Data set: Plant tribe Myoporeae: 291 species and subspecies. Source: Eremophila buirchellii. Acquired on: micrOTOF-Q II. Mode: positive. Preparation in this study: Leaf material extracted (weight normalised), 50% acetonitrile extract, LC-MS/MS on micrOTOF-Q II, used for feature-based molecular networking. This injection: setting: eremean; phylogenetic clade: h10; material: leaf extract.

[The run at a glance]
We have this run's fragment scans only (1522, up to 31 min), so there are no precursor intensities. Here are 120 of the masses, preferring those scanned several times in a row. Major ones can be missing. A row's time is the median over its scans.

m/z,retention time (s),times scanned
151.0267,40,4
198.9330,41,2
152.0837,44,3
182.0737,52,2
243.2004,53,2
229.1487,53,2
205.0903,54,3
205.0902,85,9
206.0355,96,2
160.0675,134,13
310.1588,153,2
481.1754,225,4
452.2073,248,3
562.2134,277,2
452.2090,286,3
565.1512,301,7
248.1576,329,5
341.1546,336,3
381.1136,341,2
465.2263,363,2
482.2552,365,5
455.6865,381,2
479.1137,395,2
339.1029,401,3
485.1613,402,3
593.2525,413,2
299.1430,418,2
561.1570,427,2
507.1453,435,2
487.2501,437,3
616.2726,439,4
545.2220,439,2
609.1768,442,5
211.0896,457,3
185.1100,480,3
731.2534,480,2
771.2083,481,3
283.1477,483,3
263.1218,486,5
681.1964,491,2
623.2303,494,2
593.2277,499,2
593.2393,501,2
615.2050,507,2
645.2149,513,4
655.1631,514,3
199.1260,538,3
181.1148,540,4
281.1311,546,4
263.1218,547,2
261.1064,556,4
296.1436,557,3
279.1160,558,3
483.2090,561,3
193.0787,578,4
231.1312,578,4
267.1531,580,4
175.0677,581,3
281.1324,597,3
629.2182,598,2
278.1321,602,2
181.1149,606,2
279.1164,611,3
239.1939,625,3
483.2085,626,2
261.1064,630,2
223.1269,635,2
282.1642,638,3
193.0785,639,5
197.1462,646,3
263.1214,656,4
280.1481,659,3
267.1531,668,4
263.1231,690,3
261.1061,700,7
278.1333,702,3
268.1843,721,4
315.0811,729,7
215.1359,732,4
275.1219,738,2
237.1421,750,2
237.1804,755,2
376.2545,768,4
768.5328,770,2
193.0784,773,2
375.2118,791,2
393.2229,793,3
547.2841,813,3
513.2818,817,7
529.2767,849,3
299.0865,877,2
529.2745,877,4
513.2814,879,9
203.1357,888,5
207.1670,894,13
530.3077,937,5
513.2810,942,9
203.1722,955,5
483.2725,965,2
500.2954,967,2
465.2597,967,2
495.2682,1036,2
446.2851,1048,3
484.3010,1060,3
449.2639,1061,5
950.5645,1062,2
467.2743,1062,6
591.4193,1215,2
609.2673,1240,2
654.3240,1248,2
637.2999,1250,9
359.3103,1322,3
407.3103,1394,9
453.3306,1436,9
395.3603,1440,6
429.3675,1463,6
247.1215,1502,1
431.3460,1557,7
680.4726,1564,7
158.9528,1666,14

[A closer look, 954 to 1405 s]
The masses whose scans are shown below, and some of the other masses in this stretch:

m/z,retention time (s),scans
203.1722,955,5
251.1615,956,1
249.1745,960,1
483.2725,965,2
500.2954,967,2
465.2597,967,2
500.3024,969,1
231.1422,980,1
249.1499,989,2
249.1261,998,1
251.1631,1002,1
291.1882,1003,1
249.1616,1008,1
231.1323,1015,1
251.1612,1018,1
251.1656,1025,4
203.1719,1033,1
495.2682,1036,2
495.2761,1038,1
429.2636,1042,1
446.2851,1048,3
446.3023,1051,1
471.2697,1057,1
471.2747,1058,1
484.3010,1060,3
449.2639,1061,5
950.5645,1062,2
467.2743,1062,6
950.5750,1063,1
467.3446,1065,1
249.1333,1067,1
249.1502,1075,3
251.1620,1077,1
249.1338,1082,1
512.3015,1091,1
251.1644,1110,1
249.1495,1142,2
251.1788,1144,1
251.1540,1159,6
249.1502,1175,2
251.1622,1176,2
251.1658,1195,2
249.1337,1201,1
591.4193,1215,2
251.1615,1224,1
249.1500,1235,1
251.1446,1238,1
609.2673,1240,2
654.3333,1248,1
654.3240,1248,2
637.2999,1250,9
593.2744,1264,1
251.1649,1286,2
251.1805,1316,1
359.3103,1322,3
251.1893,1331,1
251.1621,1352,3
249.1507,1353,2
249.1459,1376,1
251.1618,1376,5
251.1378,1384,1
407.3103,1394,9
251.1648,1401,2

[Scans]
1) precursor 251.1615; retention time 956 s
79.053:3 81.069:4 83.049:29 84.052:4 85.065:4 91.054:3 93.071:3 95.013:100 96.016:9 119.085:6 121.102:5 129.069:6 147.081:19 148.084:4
Ion formula probably C15H23O3+. This ion alone may not settle the call. Estimated probability 0.53.
Annotated peaks: 83.049: C5H7O+; 95.013: C5H3O2+; 119.085: C9H11+

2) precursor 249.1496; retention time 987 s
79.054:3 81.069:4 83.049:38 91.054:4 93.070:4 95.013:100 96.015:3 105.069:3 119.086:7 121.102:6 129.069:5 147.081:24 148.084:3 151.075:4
Ion C15H21O3+, likely [M+H]+ of C15H20O3; structure open. Estimated probability 0.82.
Ranked candidates: 1-(furan-3-yl)-4,8-dimethylnon-7-ene-1,6-dione, CC(C)=CC(=O)CC(C)CCC(=O)c1ccoc1 as [M+H]+, p=0.32; Athanagrandione, CC(C)CC(=O)CC(C)(O)CCC(=O)c1ccoc1 as [M+H-H2O]+, p=0.17; none of these, p=0.51
Annotated peaks: 83.049: C5H7O+; 91.054: C7H7+; 95.013: C5H3O2+; 119.086: C9H11+; 151.075: C9H11O2+ (loss of C6H10O)

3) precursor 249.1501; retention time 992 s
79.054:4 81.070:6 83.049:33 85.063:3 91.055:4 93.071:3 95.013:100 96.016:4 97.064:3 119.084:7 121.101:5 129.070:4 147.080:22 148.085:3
Ion C15H21O3+, likely [M+H]+ of C15H20O3; structure open. Estimated probability 0.82.
Ranked candidates: 1-(furan-3-yl)-4,8-dimethylnon-7-ene-1,6-dione, CC(C)=CC(=O)CC(C)CCC(=O)c1ccoc1 as [M+H]+, p=0.32; Athanagrandione, CC(C)CC(=O)CC(C)(O)CCC(=O)c1ccoc1 as [M+H-H2O]+, p=0.17; none of these, p=0.51
Annotated peaks: 81.070: C6H9+; 83.049: C5H7O+; 95.013: C5H3O2+; 119.084: C9H11+

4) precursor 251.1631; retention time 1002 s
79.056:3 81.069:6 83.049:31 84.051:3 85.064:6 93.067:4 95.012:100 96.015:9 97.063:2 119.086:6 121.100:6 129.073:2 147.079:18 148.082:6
Ion formula probably C15H23O3+. This ion alone may not settle the call. Estimated probability 0.57.
Annotated peaks: 81.069: C6H9+; 83.049: C5H7O+; 85.064: C5H9O+; 95.012: C5H3O2+; 119.086: C9H11+

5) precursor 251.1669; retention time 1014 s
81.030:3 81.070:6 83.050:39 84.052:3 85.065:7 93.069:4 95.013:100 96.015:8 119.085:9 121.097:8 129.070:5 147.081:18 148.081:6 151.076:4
[M+H]+ of C15H22O3; a weak lead is Myoporone, CC(C)CC(=O)CC(C)CCC(=O)c1ccoc1 or something close to it. Estimated probability 0.51.
Ranked candidates for C15H22O3 [M+H]+: Myoporone, CC(C)CC(=O)CC(C)CCC(=O)c1ccoc1, p=0.30; 1-(furan-3-yl)-5-hydroxy-4,8-dimethylnon-7-en-1-one, CC(C)=CCC(O)C(C)CCC(=O)c1ccoc1, p=0.07; CC(C)CC(=O)C1C(C)CCC1(O)c1ccoc1, p=0.05; CC(C)CC1(O)CC(C)CC1C(=O)c1ccoc1, p=0.05; none of these, p=0.53
Annotated peaks: 81.070: C6H9+; 83.050: C5H7O+; 85.065: C5H9O+; 95.013: C5H3O2+; 119.085: C9H11+

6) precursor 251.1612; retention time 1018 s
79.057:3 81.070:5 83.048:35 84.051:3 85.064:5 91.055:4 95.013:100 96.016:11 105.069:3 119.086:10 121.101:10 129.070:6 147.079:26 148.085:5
Ion C15H23O3+, likely [M+H]+ of C15H22O3; structure open. A better scan would help confirm this. Estimated probability 0.79.
Ranked candidates for C15H22O3 [M+H]+: Myoporone, CC(C)CC(=O)CC(C)CCC(=O)c1ccoc1, p=0.44; 1-(furan-3-yl)-5-hydroxy-4,8-dimethylnon-7-en-1-one, CC(C)=CCC(O)C(C)CCC(=O)c1ccoc1, p=0.06; CC(C)CC(=O)C1C(C)CCC1(O)c1ccoc1, p=0.05; CC(C)CC1(O)CC(C)CC1C(=O)c1ccoc1, p=0.04; none of these, p=0.41
Annotated peaks: 81.070: C6H9+; 83.048: C5H7O+; 85.064: C5H9O+; 95.013: C5H3O2+; 119.086: C9H11+

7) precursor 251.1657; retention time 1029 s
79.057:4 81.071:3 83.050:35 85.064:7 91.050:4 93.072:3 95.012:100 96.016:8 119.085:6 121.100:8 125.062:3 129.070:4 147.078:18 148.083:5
[M+H]+ of C15H22O3; a weak lead is Myoporone, CC(C)CC(=O)CC(C)CCC(=O)c1ccoc1 or something close to it. Estimated probability 0.51.
Ranked candidates for C15H22O3 [M+H]+: Myoporone, CC(C)CC(=O)CC(C)CCC(=O)c1ccoc1, p=0.30; 1-(furan-3-yl)-5-hydroxy-4,8-dimethylnon-7-en-1-one, CC(C)=CCC(O)C(C)CCC(=O)c1ccoc1, p=0.07; CC(C)CC(=O)C1C(C)CCC1(O)c1ccoc1, p=0.05; CC(C)CC1(O)CC(C)CC1C(=O)c1ccoc1, p=0.05; none of these, p=0.53
Annotated peaks: 83.050: C5H7O+; 85.064: C5H9O+; 95.012: C5H3O2+; 119.085: C9H11+

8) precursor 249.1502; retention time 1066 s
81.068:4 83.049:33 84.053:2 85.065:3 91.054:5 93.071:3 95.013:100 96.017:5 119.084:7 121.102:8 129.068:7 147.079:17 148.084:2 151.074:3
Ion C15H21O3+, likely [M+H]+ of C15H20O3; structure open. Estimated probability 0.82.
Ranked candidates: 1-(furan-3-yl)-4,8-dimethylnon-7-ene-1,6-dione, CC(C)=CC(=O)CC(C)CCC(=O)c1ccoc1 as [M+H]+, p=0.32; Athanagrandione, CC(C)CC(=O)CC(C)(O)CCC(=O)c1ccoc1 as [M+H-H2O]+, p=0.17; none of these, p=0.51
Annotated peaks: 81.068: C6H9+; 83.049: C5H7O+; 91.054: C7H7+; 95.013: C5H3O2+; 119.084: C9H11+

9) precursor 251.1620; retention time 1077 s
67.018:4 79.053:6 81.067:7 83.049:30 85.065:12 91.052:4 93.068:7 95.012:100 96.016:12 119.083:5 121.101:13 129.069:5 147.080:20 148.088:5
[M+H]+ of C15H22O3; a weak lead is Myoporone, CC(C)CC(=O)CC(C)CCC(=O)c1ccoc1 or something close to it. Estimated probability 0.51.
Ranked candidates for C15H22O3 [M+H]+: Myoporone, CC(C)CC(=O)CC(C)CCC(=O)c1ccoc1, p=0.30; 1-(furan-3-yl)-5-hydroxy-4,8-dimethylnon-7-en-1-one, CC(C)=CCC(O)C(C)CCC(=O)c1ccoc1, p=0.07; CC(C)CC(=O)C1C(C)CCC1(O)c1ccoc1, p=0.05; CC(C)CC1(O)CC(C)CC1C(=O)c1ccoc1, p=0.05; none of these, p=0.53
Annotated peaks: 79.053: C6H7+; 83.049: C5H7O+; 85.065: C5H9O+; 93.068: C7H9+; 95.012: C5H3O2+

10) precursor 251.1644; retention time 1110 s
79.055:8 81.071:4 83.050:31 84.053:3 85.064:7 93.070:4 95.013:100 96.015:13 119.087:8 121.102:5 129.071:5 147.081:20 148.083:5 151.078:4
[M+H]+ of C15H22O3; a weak lead is Myoporone, CC(C)CC(=O)CC(C)CCC(=O)c1ccoc1 or something close to it. Estimated probability 0.51.
Ranked candidates for C15H22O3 [M+H]+: Myoporone, CC(C)CC(=O)CC(C)CCC(=O)c1ccoc1, p=0.30; 1-(furan-3-yl)-5-hydroxy-4,8-dimethylnon-7-en-1-one, CC(C)=CCC(O)C(C)CCC(=O)c1ccoc1, p=0.07; CC(C)CC(=O)C1C(C)CCC1(O)c1ccoc1, p=0.05; CC(C)CC1(O)CC(C)CC1C(=O)c1ccoc1, p=0.05; none of these, p=0.53
Annotated peaks: 79.055: C6H7+; 81.071: C6H9+; 83.050: C5H7O+; 85.064: C5H9O+; 93.070: C7H9+; 95.013: C5H3O2+; 119.087: C9H11+

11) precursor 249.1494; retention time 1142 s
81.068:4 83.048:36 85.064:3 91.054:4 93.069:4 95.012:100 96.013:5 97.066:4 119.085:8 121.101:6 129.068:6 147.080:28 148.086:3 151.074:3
Ion C15H21O3+, likely [M+H]+ of C15H20O3; structure open. Estimated probability 0.82.
Ranked candidates: 1-(furan-3-yl)-4,8-dimethylnon-7-ene-1,6-dione, CC(C)=CC(=O)CC(C)CCC(=O)c1ccoc1 as [M+H]+, p=0.32; Athanagrandione, CC(C)CC(=O)CC(C)(O)CCC(=O)c1ccoc1 as [M+H-H2O]+, p=0.17; none of these, p=0.51
Annotated peaks: 83.048: C5H7O+; 91.054: C7H7+; 93.069: C7H9+; 95.012: C5H3O2+; 119.085: C9H11+

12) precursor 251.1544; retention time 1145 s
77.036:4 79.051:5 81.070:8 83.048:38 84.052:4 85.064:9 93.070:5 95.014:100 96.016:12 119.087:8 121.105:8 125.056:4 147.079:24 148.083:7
Ion formula probably C15H21O3+. What was isolated is the M+2 isotope of that ion. Estimated probability 0.64.

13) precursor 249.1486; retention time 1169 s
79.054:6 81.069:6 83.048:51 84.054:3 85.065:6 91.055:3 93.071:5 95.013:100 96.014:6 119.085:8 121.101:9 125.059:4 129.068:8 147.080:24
Ion C15H21O3+, likely [M+H]+ of C15H20O3; structure open. Estimated probability 0.82.
Ranked candidates: 1-(furan-3-yl)-4,8-dimethylnon-7-ene-1,6-dione, CC(C)=CC(=O)CC(C)CCC(=O)c1ccoc1 as [M+H]+, p=0.32; Athanagrandione, CC(C)CC(=O)CC(C)(O)CCC(=O)c1ccoc1 as [M+H-H2O]+, p=0.17; none of these, p=0.51
Annotated peaks: 79.054: C6H7+; 81.069: C6H9+; 83.048: C5H7O+; 85.065: C5H9O+; 93.071: C7H9+; 95.013: C5H3O2+; 119.085: C9H11+

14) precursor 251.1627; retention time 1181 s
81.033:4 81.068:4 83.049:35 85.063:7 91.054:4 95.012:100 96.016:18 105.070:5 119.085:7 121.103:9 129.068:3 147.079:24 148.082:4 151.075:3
Ion C15H23O3+, likely [M+H]+ of C15H22O3; structure open. A better scan would help confirm this. Estimated probability 0.79.
Ranked candidates for C15H22O3 [M+H]+: Myoporone, CC(C)CC(=O)CC(C)CCC(=O)c1ccoc1, p=0.44; 1-(furan-3-yl)-5-hydroxy-4,8-dimethylnon-7-en-1-one, CC(C)=CCC(O)C(C)CCC(=O)c1ccoc1, p=0.06; CC(C)CC(=O)C1C(C)CCC1(O)c1ccoc1, p=0.05; CC(C)CC1(O)CC(C)CC1C(=O)c1ccoc1, p=0.04; none of these, p=0.41
Annotated peaks: 81.033: C5H5O+; 83.049: C5H7O+; 85.063: C5H9O+; 91.054: C7H7+; 95.012: C5H3O2+; 105.070: C8H9+; 119.085: C9H11+

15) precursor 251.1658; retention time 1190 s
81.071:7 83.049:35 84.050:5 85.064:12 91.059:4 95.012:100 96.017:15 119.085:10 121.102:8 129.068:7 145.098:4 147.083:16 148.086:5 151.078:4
[M+H]+ of C15H22O3; a weak lead is Myoporone, CC(C)CC(=O)CC(C)CCC(=O)c1ccoc1 or something close to it. Estimated probability 0.51.
Ranked candidates for C15H22O3 [M+H]+: Myoporone, CC(C)CC(=O)CC(C)CCC(=O)c1ccoc1, p=0.30; 1-(furan-3-yl)-5-hydroxy-4,8-dimethylnon-7-en-1-one, CC(C)=CCC(O)C(C)CCC(=O)c1ccoc1, p=0.07; CC(C)CC(=O)C1C(C)CCC1(O)c1ccoc1, p=0.05; CC(C)CC1(O)CC(C)CC1C(=O)c1ccoc1, p=0.05; none of these, p=0.53
Annotated peaks: 81.071: C6H9+; 83.049: C5H7O+; 85.064: C5H9O+; 95.012: C5H3O2+; 119.085: C9H11+

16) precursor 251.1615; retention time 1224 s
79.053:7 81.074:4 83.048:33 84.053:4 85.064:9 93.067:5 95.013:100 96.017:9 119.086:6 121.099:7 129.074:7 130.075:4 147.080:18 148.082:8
[M+H]+ of C15H22O3; a weak lead is Myoporone, CC(C)CC(=O)CC(C)CCC(=O)c1ccoc1 or something close to it. Estimated probability 0.51.
Ranked candidates for C15H22O3 [M+H]+: Myoporone, CC(C)CC(=O)CC(C)CCC(=O)c1ccoc1, p=0.30; 1-(furan-3-yl)-5-hydroxy-4,8-dimethylnon-7-en-1-one, CC(C)=CCC(O)C(C)CCC(=O)c1ccoc1, p=0.07; CC(C)CC(=O)C1C(C)CCC1(O)c1ccoc1, p=0.05; CC(C)CC1(O)CC(C)CC1C(=O)c1ccoc1, p=0.05; none of these, p=0.53
Annotated peaks: 79.053: C6H7+; 83.048: C5H7O+; 85.064: C5H9O+; 95.013: C5H3O2+; 119.086: C9H11+

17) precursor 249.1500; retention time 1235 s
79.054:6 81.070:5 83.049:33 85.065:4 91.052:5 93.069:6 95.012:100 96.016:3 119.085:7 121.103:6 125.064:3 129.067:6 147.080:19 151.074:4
Ion C15H21O3+, likely [M+H]+ of C15H20O3; structure open. Estimated probability 0.82.
Ranked candidates: 1-(furan-3-yl)-4,8-dimethylnon-7-ene-1,6-dione, CC(C)=CC(=O)CC(C)CCC(=O)c1ccoc1 as [M+H]+, p=0.32; Athanagrandione, CC(C)CC(=O)CC(C)(O)CCC(=O)c1ccoc1 as [M+H-H2O]+, p=0.17; none of these, p=0.51
Annotated peaks: 79.054: C6H7+; 81.070: C6H9+; 83.049: C5H7O+; 91.052: C7H7+; 93.069: C7H9+; 95.012: C5H3O2+; 119.085: C9H11+

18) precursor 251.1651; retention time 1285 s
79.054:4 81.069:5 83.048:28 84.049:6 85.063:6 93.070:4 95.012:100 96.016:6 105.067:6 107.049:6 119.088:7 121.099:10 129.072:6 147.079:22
[M+H]+ of C15H22O3; a weak lead is Myoporone, CC(C)CC(=O)CC(C)CCC(=O)c1ccoc1 or something close to it. Estimated probability 0.51.
Ranked candidates for C15H22O3 [M+H]+: Myoporone, CC(C)CC(=O)CC(C)CCC(=O)c1ccoc1, p=0.30; 1-(furan-3-yl)-5-hydroxy-4,8-dimethylnon-7-en-1-one, CC(C)=CCC(O)C(C)CCC(=O)c1ccoc1, p=0.07; CC(C)CC(=O)C1C(C)CCC1(O)c1ccoc1, p=0.05; CC(C)CC1(O)CC(C)CC1C(=O)c1ccoc1, p=0.05; none of these, p=0.53
Annotated peaks: 81.069: C6H9+; 83.048: C5H7O+; 95.012: C5H3O2+; 107.049: C7H7O+

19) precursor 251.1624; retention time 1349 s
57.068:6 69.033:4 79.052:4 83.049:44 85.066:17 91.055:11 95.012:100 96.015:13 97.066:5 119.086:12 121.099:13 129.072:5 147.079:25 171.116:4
[M+H]+ of C15H22O3; a weak lead is Myoporone, CC(C)CC(=O)CC(C)CCC(=O)c1ccoc1 or something close to it. Estimated probability 0.51.
Ranked candidates for C15H22O3 [M+H]+: Myoporone, CC(C)CC(=O)CC(C)CCC(=O)c1ccoc1, p=0.30; 1-(furan-3-yl)-5-hydroxy-4,8-dimethylnon-7-en-1-one, CC(C)=CCC(O)C(C)CCC(=O)c1ccoc1, p=0.07; CC(C)CC(=O)C1C(C)CCC1(O)c1ccoc1, p=0.05; CC(C)CC1(O)CC(C)CC1C(=O)c1ccoc1, p=0.05; none of these, p=0.53
Annotated peaks: 57.068: C4H9+; 69.033: C4H5O+; 83.049: C5H7O+; 85.066: C5H9O+; 91.055: C7H7+; 95.012: C5H3O2+; 97.066: C6H9O+; 119.086: C9H11+; 171.116: C13H15+

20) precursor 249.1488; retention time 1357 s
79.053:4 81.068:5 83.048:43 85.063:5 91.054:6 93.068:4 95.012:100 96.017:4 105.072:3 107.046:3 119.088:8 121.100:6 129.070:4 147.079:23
Ion C15H21O3+, likely [M+H]+ of C15H20O3; structure open. Estimated probability 0.82.
Ranked candidates: 1-(furan-3-yl)-4,8-dimethylnon-7-ene-1,6-dione, CC(C)=CC(=O)CC(C)CCC(=O)c1ccoc1 as [M+H]+, p=0.32; Athanagrandione, CC(C)CC(=O)CC(C)(O)CCC(=O)c1ccoc1 as [M+H-H2O]+, p=0.17; none of these, p=0.51
Annotated peaks: 83.048: C5H7O+; 91.054: C7H7+; 93.068: C7H9+; 95.012: C5H3O2+

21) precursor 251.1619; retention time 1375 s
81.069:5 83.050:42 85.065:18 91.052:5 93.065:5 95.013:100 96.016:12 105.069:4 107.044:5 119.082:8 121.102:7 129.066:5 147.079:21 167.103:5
[M+H]+ of C15H22O3; a weak lead is Myoporone, CC(C)CC(=O)CC(C)CCC(=O)c1ccoc1 or something close to it. Estimated probability 0.51.
Ranked candidates for C15H22O3 [M+H]+: Myoporone, CC(C)CC(=O)CC(C)CCC(=O)c1ccoc1, p=0.30; 1-(furan-3-yl)-5-hydroxy-4,8-dimethylnon-7-en-1-one, CC(C)=CCC(O)C(C)CCC(=O)c1ccoc1, p=0.07; CC(C)CC(=O)C1C(C)CCC1(O)c1ccoc1, p=0.05; CC(C)CC1(O)CC(C)CC1C(=O)c1ccoc1, p=0.05; none of these, p=0.53
Annotated peaks: 81.069: C6H9+; 83.050: C5H7O+; 85.065: C5H9O+; 91.052: C7H7+; 95.013: C5H3O2+; 105.069: C8H9+

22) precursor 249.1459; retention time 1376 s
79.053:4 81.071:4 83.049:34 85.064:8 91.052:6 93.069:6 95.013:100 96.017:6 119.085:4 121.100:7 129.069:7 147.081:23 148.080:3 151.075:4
Ion C15H21O3+, likely [M+H]+ of C15H20O3; structure open. Estimated probability 0.82.
Ranked candidates: 1-(furan-3-yl)-4,8-dimethylnon-7-ene-1,6-dione, CC(C)=CC(=O)CC(C)CCC(=O)c1ccoc1 as [M+H]+, p=0.32; Athanagrandione, CC(C)CC(=O)CC(C)(O)CCC(=O)c1ccoc1 as [M+H-H2O]+, p=0.17; none of these, p=0.51
Annotated peaks: 79.053: C6H7+; 83.049: C5H7O+; 85.064: C5H9O+; 93.069: C7H9+; 95.013: C5H3O2+; 119.085: C9H11+

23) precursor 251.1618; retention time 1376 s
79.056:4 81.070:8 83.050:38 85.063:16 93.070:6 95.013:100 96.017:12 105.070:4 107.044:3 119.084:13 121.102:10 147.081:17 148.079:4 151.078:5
Ion C15H23O3+, likely [M+H]+ of C15H22O3; structure open. A better scan would help confirm this. Estimated probability 0.80.
Ranked candidates for C15H22O3 [M+H]+: Myoporone, CC(C)CC(=O)CC(C)CCC(=O)c1ccoc1, p=0.44; 1-(furan-3-yl)-5-hydroxy-4,8-dimethylnon-7-en-1-one, CC(C)=CCC(O)C(C)CCC(=O)c1ccoc1, p=0.06; CC(C)CC(=O)C1C(C)CCC1(O)c1ccoc1, p=0.05; CC(C)CC1(O)CC(C)CC1C(=O)c1ccoc1, p=0.04; none of these, p=0.41
Annotated peaks: 81.070: C6H9+; 83.050: C5H7O+; 85.063: C5H9O+; 93.070: C7H9+; 95.013: C5H3O2+; 105.070: C8H9+; 119.084: C9H11+

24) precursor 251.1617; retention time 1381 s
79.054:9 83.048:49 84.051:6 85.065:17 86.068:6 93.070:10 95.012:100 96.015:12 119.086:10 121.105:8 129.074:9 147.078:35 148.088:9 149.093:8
[M+H]+ of C15H22O3; a weak lead is Myoporone, CC(C)CC(=O)CC(C)CCC(=O)c1ccoc1 or something close to it. Estimated probability 0.51.
Ranked candidates for C15H22O3 [M+H]+: Myoporone, CC(C)CC(=O)CC(C)CCC(=O)c1ccoc1, p=0.30; 1-(furan-3-yl)-5-hydroxy-4,8-dimethylnon-7-en-1-one, CC(C)=CCC(O)C(C)CCC(=O)c1ccoc1, p=0.07; CC(C)CC(=O)C1C(C)CCC1(O)c1ccoc1, p=0.05; CC(C)CC1(O)CC(C)CC1C(=O)c1ccoc1, p=0.05; none of these, p=0.53
Annotated peaks: 79.054: C6H7+; 83.048: C5H7O+; 85.065: C5H9O+; 93.070: C7H9+; 95.012: C5H3O2+; 119.086: C9H11+

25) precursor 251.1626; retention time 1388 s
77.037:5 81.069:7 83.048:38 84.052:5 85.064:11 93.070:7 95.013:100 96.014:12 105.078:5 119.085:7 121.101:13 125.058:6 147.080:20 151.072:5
Ion C15H23O3+, likely [M+H]+ of C15H22O3; structure open. A better scan would help confirm this. Estimated probability 0.79.
Ranked candidates for C15H22O3 [M+H]+: Myoporone, CC(C)CC(=O)CC(C)CCC(=O)c1ccoc1, p=0.44; 1-(furan-3-yl)-5-hydroxy-4,8-dimethylnon-7-en-1-one, CC(C)=CCC(O)C(C)CCC(=O)c1ccoc1, p=0.06; CC(C)CC(=O)C1C(C)CCC1(O)c1ccoc1, p=0.05; CC(C)CC1(O)CC(C)CC1C(=O)c1ccoc1, p=0.04; none of these, p=0.41
Annotated peaks: 77.037: C6H5+; 81.069: C6H9+; 83.048: C5H7O+; 85.064: C5H9O+; 93.070: C7H9+; 95.013: C5H3O2+; 119.085: C9H11+; 125.058: C7H9O2+

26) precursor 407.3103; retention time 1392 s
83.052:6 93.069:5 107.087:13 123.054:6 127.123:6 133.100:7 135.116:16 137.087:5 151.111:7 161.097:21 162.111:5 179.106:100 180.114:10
Ion C25H43O4+, likely [M+H]+ of C25H42O4; structure open. A better scan would help confirm this. Estimated probability 0.85.
Ranked candidates for C25H42O4 [M+H]+: CCCCCCCCCCCCCC(=O)OC1CC(C)(C)C2=CC(=O)OC2(C)C1 (in silico), p=0.17; none of these, p=0.83
Annotated peaks: 93.069: C7H9+; 107.087: C8H11+; 133.100: C10H13+; 135.116: C10H15+; 151.111: C10H15O+; 161.097: C11H13O+; 179.106: C11H15O2+

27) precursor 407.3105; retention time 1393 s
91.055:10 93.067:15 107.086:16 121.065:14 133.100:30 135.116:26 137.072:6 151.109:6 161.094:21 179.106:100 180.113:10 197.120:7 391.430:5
Ion C25H43O4+, likely [M+H]+ of C25H42O4; structure open. A better scan would help confirm this. Estimated probability 0.86.
Ranked candidates for C25H42O4 [M+H]+: CCCCCCCCCCCCCC(=O)OC1CC(C)(C)C2=CC(=O)OC2(C)C1 (in silico), p=0.17; none of these, p=0.83
Annotated peaks: 91.055: C7H7+; 107.086: C8H11+; 121.065: C8H9O+; 133.100: C10H13+; 135.116: C10H15+; 161.094: C11H13O+; 179.106: C11H15O2+

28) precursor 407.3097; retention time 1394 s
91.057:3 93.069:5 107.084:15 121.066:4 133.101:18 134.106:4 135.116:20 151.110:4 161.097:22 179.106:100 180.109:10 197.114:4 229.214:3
Ion C25H43O4+, likely [M+H]+ of C25H42O4; structure open. A better scan would help confirm this. Estimated probability 0.86.
Ranked candidates for C25H42O4 [M+H]+: CCCCCCCCCCCCCC(=O)OC1CC(C)(C)C2=CC(=O)OC2(C)C1 (in silico), p=0.17; none of these, p=0.83
Annotated peaks: 93.069: C7H9+; 107.084: C8H11+; 133.101: C10H13+; 135.116: C10H15+; 151.110: C10H15O+; 161.097: C11H13O+; 179.106: C11H15O2+

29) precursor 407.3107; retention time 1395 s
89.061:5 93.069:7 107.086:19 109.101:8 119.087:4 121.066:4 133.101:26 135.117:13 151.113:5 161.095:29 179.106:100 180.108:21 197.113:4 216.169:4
Ion C25H43O4+, likely [M+H]+ of C25H42O4; structure open. A better scan would help confirm this. Estimated probability 0.86.
Ranked candidates for C25H42O4 [M+H]+: CCCCCCCCCCCCCC(=O)OC1CC(C)(C)C2=CC(=O)OC2(C)C1 (in silico), p=0.17; none of these, p=0.83
Annotated peaks: 93.069: C7H9+; 107.086: C8H11+; 109.101: C8H13+; 133.101: C10H13+; 135.117: C10H15+; 151.113: C10H15O+; 161.095: C11H13O+; 179.106: C11H15O2+

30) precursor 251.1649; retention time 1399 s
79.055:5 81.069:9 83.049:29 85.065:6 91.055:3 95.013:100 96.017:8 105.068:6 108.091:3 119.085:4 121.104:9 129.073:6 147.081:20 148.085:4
[M+H]+ of C15H22O3; a weak lead is Myoporone, CC(C)CC(=O)CC(C)CCC(=O)c1ccoc1 or something close to it. Estimated probability 0.51.
Ranked candidates for C15H22O3 [M+H]+: Myoporone, CC(C)CC(=O)CC(C)CCC(=O)c1ccoc1, p=0.30; 1-(furan-3-yl)-5-hydroxy-4,8-dimethylnon-7-en-1-one, CC(C)=CCC(O)C(C)CCC(=O)c1ccoc1, p=0.07; CC(C)CC(=O)C1C(C)CCC1(O)c1ccoc1, p=0.05; CC(C)CC1(O)CC(C)CC1C(=O)c1ccoc1, p=0.05; none of these, p=0.53
Annotated peaks: 79.055: C6H7+; 81.069: C6H9+; 83.049: C5H7O+; 85.065: C5H9O+; 95.013: C5H3O2+; 105.068: C8H9+; 119.085: C9H11+

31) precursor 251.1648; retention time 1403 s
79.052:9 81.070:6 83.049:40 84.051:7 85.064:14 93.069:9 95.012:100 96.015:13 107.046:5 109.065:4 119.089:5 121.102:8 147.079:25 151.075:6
[M+H]+ of C15H22O3; a weak lead is Myoporone, CC(C)CC(=O)CC(C)CCC(=O)c1ccoc1 or something close to it. Estimated probability 0.51.
Ranked candidates for C15H22O3 [M+H]+: Myoporone, CC(C)CC(=O)CC(C)CCC(=O)c1ccoc1, p=0.30; 1-(furan-3-yl)-5-hydroxy-4,8-dimethylnon-7-en-1-one, CC(C)=CCC(O)C(C)CCC(=O)c1ccoc1, p=0.07; CC(C)CC(=O)C1C(C)CCC1(O)c1ccoc1, p=0.05; CC(C)CC1(O)CC(C)CC1C(=O)c1ccoc1, p=0.05; none of these, p=0.53
Annotated peaks: 81.070: C6H9+; 83.049: C5H7O+; 85.064: C5H9O+; 93.069: C7H9+; 95.012: C5H3O2+; 109.065: C7H9O+; 151.075: C9H11O2+

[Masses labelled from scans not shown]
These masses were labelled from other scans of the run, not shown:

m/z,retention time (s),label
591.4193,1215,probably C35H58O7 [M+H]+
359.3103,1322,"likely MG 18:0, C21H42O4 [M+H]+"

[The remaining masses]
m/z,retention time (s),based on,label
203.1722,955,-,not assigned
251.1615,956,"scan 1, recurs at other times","tentatively C15H23O3+ (perhaps background, or a peak's tail)"
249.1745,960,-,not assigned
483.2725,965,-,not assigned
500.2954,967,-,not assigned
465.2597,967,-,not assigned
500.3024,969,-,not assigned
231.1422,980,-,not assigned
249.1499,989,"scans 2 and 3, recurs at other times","probably C15H20O3 [M+H]+ (perhaps background, or a peak's tail)"
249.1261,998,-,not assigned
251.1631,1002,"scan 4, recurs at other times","tentatively C15H23O3+ (perhaps background, or a peak's tail)"
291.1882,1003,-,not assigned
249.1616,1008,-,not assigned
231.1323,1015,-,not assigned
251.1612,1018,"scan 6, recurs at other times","probably C15H22O3 [M+H]+ (perhaps background, or a peak's tail)"
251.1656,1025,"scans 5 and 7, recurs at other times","tentatively Myoporone or an isomer, C15H22O3 [M+H]+ (perhaps background, or a peak's tail)"
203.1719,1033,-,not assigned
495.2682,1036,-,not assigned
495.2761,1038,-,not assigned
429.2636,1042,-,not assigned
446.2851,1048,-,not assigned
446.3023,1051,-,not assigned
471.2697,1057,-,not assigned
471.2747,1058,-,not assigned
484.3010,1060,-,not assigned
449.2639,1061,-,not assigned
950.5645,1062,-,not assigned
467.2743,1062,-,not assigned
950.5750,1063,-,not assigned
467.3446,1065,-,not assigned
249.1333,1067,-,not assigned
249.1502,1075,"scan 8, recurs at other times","probably C15H20O3 [M+H]+ (perhaps background, or a peak's tail)"
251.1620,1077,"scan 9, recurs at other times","tentatively Myoporone or an isomer, C15H22O3 [M+H]+ (perhaps background, or a peak's tail)"
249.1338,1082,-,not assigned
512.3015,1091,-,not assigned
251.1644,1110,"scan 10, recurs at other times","tentatively Myoporone or an isomer, C15H22O3 [M+H]+ (perhaps background, or a peak's tail)"
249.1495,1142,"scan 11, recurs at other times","probably C15H20O3 [M+H]+ (perhaps background, or a peak's tail)"
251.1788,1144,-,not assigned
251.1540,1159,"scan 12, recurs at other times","perhaps an isotope peak of C15H21O3+ (perhaps background, or a peak's tail)"
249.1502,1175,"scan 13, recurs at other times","probably C15H20O3 [M+H]+ (perhaps background, or a peak's tail)"
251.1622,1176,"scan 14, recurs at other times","probably C15H22O3 [M+H]+ (perhaps background, or a peak's tail)"
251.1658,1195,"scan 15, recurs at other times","tentatively Myoporone or an isomer, C15H22O3 [M+H]+ (perhaps background, or a peak's tail)"
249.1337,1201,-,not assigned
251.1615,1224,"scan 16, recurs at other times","tentatively Myoporone or an isomer, C15H22O3 [M+H]+ (perhaps background, or a peak's tail)"
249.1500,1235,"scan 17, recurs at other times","probably C15H20O3 [M+H]+ (perhaps background, or a peak's tail)"
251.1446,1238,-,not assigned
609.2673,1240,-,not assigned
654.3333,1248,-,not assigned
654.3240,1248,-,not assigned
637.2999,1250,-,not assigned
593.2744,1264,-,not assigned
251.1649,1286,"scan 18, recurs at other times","tentatively Myoporone or an isomer, C15H22O3 [M+H]+ (perhaps background, or a peak's tail)"
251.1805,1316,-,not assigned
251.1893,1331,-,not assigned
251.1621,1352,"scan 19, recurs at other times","tentatively Myoporone or an isomer, C15H22O3 [M+H]+ (perhaps background, or a peak's tail)"
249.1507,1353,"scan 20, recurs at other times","probably C15H20O3 [M+H]+ (perhaps background, or a peak's tail)"
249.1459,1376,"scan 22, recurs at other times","probably C15H20O3 [M+H]+ (perhaps background, or a peak's tail)"
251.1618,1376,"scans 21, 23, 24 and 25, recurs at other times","tentatively Myoporone or an isomer, C15H22O3 [M+H]+ (perhaps background, or a peak's tail)"
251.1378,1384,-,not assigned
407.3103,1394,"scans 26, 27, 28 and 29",probably C25H42O4 [M+H]+
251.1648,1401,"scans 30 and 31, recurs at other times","tentatively Myoporone or an isomer, C15H22O3 [M+H]+ (perhaps background, or a peak's tail)"